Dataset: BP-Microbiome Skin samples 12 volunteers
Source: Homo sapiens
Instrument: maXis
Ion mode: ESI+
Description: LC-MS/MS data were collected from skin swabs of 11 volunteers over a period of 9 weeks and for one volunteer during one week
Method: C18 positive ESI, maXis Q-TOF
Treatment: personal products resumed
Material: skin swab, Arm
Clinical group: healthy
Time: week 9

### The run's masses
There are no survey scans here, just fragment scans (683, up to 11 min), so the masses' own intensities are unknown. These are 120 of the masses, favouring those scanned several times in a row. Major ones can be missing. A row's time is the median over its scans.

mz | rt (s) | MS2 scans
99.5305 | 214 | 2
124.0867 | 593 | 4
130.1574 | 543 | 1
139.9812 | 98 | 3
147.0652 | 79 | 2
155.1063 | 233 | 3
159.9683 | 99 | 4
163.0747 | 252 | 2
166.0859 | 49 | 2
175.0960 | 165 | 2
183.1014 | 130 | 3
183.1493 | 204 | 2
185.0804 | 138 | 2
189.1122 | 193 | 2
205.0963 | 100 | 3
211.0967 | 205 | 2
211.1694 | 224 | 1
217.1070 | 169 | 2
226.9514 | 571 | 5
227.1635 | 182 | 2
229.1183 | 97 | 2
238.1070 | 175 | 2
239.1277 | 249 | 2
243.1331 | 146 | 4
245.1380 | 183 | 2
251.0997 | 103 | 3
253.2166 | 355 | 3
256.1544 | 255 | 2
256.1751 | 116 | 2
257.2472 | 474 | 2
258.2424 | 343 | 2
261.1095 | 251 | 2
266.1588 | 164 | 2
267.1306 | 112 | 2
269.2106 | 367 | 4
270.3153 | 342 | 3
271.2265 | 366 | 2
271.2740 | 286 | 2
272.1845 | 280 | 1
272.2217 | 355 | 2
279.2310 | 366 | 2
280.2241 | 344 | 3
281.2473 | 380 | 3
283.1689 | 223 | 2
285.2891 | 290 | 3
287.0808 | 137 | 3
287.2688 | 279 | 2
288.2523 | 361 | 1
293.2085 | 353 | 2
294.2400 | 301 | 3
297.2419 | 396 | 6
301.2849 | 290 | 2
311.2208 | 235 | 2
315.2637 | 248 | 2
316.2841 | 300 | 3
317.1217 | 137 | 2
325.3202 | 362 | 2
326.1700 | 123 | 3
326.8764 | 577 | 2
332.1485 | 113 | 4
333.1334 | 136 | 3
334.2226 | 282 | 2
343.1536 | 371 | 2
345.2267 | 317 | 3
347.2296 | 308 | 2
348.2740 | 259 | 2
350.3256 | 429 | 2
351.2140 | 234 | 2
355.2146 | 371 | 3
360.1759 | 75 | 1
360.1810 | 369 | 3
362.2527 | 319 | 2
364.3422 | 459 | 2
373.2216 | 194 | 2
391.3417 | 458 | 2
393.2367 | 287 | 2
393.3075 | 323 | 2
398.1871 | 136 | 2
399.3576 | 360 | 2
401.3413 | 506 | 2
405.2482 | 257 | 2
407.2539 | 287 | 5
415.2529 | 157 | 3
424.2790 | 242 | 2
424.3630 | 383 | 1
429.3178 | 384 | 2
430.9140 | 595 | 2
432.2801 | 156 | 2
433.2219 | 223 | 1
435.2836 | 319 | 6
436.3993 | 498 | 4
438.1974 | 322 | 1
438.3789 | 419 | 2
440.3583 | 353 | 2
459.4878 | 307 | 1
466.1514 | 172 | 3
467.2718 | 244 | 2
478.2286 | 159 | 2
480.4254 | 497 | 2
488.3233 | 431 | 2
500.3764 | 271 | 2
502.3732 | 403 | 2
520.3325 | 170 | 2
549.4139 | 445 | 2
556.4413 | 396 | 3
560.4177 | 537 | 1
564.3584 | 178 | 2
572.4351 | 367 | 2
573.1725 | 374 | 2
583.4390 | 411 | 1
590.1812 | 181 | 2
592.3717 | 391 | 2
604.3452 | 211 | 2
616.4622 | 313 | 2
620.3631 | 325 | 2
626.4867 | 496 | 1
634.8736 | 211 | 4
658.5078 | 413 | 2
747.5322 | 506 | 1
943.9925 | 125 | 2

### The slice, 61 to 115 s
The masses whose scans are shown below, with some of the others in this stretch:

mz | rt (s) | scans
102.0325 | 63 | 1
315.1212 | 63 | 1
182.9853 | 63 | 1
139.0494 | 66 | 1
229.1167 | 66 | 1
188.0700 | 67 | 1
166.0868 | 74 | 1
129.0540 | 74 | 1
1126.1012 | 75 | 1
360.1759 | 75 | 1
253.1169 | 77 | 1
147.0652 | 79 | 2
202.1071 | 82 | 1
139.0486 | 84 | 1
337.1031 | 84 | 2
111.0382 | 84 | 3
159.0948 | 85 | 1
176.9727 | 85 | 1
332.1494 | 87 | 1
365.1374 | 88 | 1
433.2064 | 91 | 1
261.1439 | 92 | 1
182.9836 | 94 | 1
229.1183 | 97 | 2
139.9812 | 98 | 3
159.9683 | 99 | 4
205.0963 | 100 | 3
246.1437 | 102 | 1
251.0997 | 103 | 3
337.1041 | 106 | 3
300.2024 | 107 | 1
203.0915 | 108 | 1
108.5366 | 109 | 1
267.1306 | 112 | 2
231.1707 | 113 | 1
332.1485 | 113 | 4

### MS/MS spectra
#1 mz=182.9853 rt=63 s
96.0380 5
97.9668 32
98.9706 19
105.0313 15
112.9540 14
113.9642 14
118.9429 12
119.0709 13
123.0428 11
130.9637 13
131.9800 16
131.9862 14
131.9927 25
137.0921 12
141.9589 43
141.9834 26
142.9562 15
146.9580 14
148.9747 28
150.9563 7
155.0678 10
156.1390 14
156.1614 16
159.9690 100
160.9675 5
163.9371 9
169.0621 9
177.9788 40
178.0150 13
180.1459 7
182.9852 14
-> Reads as inorganic or metal-containing ion. This scan alone may not settle the call. Confidence 0.78.

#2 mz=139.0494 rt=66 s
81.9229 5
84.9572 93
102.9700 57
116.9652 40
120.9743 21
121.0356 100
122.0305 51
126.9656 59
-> Tentative composition C6H7N2O2+. This scan alone may not settle the call. Some main peaks are unassigned, so the spectrum may be mixed.

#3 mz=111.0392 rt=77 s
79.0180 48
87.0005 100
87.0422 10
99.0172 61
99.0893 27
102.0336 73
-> No formula scored well. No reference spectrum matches.

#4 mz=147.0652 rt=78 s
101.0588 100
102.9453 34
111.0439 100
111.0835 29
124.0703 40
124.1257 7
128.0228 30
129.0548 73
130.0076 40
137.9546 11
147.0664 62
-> Likely formula C6H10O4 ([M+H]+, ion C6H11O4+). This scan alone may not settle the call. Confidence 0.89.
Possible structures for C6H10O4 [M+H]+ (probability): 0.14 adipic acid, O=C(O)CCCCC(=O)O; 0.04 3-hydroxy-5-(hydroxymethyl)-4-methyloxolan-2-one, CC1C(CO)OC(=O)C1O; 0.03 2-methylideneoxane-3,4,5-triol, C=C1OCC(O)C(O)C1O; 0.79 not listed
Peak assignments: 147.0664 precursor; 129.0548 C6H9O3+ loss of H2O; 111.0439 C6H7O2+ loss of 2 H2O; 101.0588 C5H9O2+ loss of CH2O2

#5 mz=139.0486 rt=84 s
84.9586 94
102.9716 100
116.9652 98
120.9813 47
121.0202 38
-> Reads as inorganic or metal-containing ion. Confidence 0.80.

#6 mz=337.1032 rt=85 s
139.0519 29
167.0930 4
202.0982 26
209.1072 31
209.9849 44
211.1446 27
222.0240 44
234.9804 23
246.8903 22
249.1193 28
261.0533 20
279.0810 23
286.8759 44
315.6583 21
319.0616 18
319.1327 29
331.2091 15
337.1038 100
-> Tentative composition C18H18NaO5+. This ion alone may not settle the call. Some main peaks are unassigned, so the spectrum may be mixed.

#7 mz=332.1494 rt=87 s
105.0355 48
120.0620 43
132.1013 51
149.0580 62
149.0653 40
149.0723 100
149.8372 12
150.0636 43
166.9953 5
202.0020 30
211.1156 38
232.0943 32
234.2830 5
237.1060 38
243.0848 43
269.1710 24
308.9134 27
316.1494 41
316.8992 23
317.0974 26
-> Tentative composition C18H22NO5+. This scan alone may not settle the call. Some main peaks are unassigned, so the spectrum may be mixed.

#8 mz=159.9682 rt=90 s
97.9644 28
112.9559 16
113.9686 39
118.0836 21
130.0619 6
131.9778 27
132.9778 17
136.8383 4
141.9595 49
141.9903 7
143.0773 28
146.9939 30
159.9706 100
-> Reads as inorganic or metal-containing ion. This scan alone may not settle the call. Confidence 0.73.

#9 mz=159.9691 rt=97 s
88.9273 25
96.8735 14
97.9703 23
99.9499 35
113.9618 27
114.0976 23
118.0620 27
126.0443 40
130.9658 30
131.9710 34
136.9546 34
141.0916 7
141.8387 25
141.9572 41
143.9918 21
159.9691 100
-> Tentative composition C4H2NO4S+. This scan alone may not settle the call.

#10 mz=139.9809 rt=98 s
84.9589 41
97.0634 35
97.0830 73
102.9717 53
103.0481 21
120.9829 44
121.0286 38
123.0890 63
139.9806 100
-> Reads as inorganic or metal-containing ion. This scan alone may not settle the call. Confidence 0.75.

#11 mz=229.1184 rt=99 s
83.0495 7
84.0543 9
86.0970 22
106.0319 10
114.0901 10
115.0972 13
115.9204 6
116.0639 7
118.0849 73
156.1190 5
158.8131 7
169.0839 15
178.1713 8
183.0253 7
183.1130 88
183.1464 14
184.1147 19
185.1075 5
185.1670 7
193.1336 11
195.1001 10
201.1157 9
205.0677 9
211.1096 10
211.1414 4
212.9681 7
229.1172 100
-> Likely formula C10H16N2O4 ([M+H]+, ion C10H17N2O4+). Confidence 0.86. Class: Carboxylic acids and derivatives.
Possible structures for C10H16N2O4 [M+H]+ (probability): 0.21 Pyroglutamylvaline, CC(C)C(NC(=O)C1CCC(=O)N1)C(=O)O; 0.79 not listed
Peak assignments: 229.1172 precursor; 183.1130 C9H15N2O2+ loss of CH2O2; 118.0849 C5H12NO2+ loss of C5H5NO2; 114.0901 C6H12NO+ loss of C4H5NO3; 86.0970 C5H12N+ loss of C5H5NO4; 83.0495 C5H7O+ loss of C5H10N2O3

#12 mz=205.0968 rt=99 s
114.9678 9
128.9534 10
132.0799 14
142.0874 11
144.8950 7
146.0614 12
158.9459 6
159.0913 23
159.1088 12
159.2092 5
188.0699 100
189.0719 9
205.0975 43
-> [M+H]+ of C11H12N2O2, probably Tryptophan, NC(Cc1c[nH]c2ccccc12)C(=O)O. Confidence 0.74.
Possible structures for C11H12N2O2 [M+H]+ (probability): 0.74 Tryptophan, NC(Cc1c[nH]c2ccccc12)C(=O)O; 0.26 not listed
Peak assignments: 205.0975 precursor; 188.0699 C11H10NO2+ loss of NH3; 159.0913 C10H11N2+ tryptophan immonium; 146.0614 C9H8NO+ loss of C2H5NO; 132.0799 C9H10N+ from *Cc1c[nH]c2ccccc12

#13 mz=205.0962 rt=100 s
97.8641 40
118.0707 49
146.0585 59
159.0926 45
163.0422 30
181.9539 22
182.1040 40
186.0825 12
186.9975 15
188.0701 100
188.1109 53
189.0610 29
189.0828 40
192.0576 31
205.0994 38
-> Likely formula C11H12N2O2 ([M+H]+, ion C11H13N2O2+). Some main peaks are unassigned, so the spectrum may be mixed.

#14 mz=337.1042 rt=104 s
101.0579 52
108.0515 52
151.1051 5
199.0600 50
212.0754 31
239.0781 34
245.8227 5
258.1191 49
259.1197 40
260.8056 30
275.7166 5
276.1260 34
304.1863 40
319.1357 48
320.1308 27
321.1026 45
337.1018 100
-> Tentative composition C18H18NaO5+. This ion alone may not settle the call. Some main peaks are unassigned, so the spectrum may be mixed.

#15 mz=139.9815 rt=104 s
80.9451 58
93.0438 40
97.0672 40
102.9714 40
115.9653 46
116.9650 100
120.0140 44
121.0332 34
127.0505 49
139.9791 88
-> Reads as inorganic or metal-containing ion. This scan alone may not settle the call. Confidence 0.66.

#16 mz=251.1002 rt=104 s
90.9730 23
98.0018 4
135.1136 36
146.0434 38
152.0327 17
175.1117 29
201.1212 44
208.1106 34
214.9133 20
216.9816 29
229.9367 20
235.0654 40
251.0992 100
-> Tentative composition C10H16N2NaO4+. This ion alone may not settle the call. Some main peaks are unassigned, so the spectrum may be mixed.

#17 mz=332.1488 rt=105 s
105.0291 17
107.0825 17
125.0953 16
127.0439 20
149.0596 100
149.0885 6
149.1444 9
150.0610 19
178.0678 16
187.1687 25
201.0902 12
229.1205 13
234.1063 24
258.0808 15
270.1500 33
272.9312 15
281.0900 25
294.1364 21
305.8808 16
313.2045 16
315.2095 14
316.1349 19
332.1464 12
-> Tentative composition C18H22NO5+. Some main peaks are unassigned, so the spectrum may be mixed.

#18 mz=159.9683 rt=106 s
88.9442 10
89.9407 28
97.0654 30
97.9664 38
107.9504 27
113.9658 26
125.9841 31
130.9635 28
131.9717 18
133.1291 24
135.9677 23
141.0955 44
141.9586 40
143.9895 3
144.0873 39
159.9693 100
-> Reads as inorganic or metal-containing ion. This scan alone may not settle the call. Confidence 0.78.

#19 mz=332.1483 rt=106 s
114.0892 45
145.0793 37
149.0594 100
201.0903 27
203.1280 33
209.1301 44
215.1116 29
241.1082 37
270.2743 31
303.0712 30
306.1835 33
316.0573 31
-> Tentative composition C18H22NO5+. This scan alone may not settle the call.

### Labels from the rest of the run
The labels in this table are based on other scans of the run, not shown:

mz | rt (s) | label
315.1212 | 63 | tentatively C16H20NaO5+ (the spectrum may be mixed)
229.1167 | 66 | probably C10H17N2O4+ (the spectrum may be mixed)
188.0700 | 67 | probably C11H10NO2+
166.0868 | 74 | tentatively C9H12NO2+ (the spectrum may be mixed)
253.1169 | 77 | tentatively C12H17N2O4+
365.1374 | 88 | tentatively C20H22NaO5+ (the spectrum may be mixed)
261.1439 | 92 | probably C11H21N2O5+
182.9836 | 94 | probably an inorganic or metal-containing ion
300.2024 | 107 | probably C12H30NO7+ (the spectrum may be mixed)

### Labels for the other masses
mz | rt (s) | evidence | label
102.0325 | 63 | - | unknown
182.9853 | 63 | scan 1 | probably an inorganic or metal-containing ion
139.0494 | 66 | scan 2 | tentatively C6H7N2O2+ (the spectrum may be mixed)
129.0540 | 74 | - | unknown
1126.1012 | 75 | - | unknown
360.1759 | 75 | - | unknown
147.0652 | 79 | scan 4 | probably C6H10O4 [M+H]+
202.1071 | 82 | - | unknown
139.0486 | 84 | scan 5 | probably an inorganic or metal-containing ion
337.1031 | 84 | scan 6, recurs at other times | tentatively C18H18NaO5+ (the spectrum may be mixed) (perhaps background, or a peak's tail)
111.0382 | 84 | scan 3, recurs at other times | unknown (perhaps background, or a peak's tail)
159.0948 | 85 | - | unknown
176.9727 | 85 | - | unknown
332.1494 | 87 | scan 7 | tentatively C18H22NO5+ (the spectrum may be mixed)
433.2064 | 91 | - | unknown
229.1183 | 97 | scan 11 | probably C10H16N2O4 [M+H]+
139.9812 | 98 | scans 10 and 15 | probably an inorganic or metal-containing ion
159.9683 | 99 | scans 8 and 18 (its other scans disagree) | probably an inorganic or metal-containing ion
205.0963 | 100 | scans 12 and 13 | likely Tryptophan, C11H12N2O2 [M+H]+
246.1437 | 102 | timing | probably [M+NH4]+ of the molecule that gives 229.1183 (C10H16N2O4)
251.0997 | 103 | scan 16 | tentatively C10H16N2NaO4+ (the spectrum may be mixed)
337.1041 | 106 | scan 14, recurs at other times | tentatively C18H18NaO5+ (the spectrum may be mixed) (perhaps background, or a peak's tail)
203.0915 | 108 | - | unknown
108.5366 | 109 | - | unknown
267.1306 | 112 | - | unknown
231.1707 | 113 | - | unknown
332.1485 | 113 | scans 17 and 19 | tentatively C18H22NO5+ (the spectrum may be mixed)

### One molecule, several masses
- At 97 s, 2 masses probably come from one molecule, C10H16N2O4: 229.1183 [M+H]+ and 246.1437 [M+NH4]+.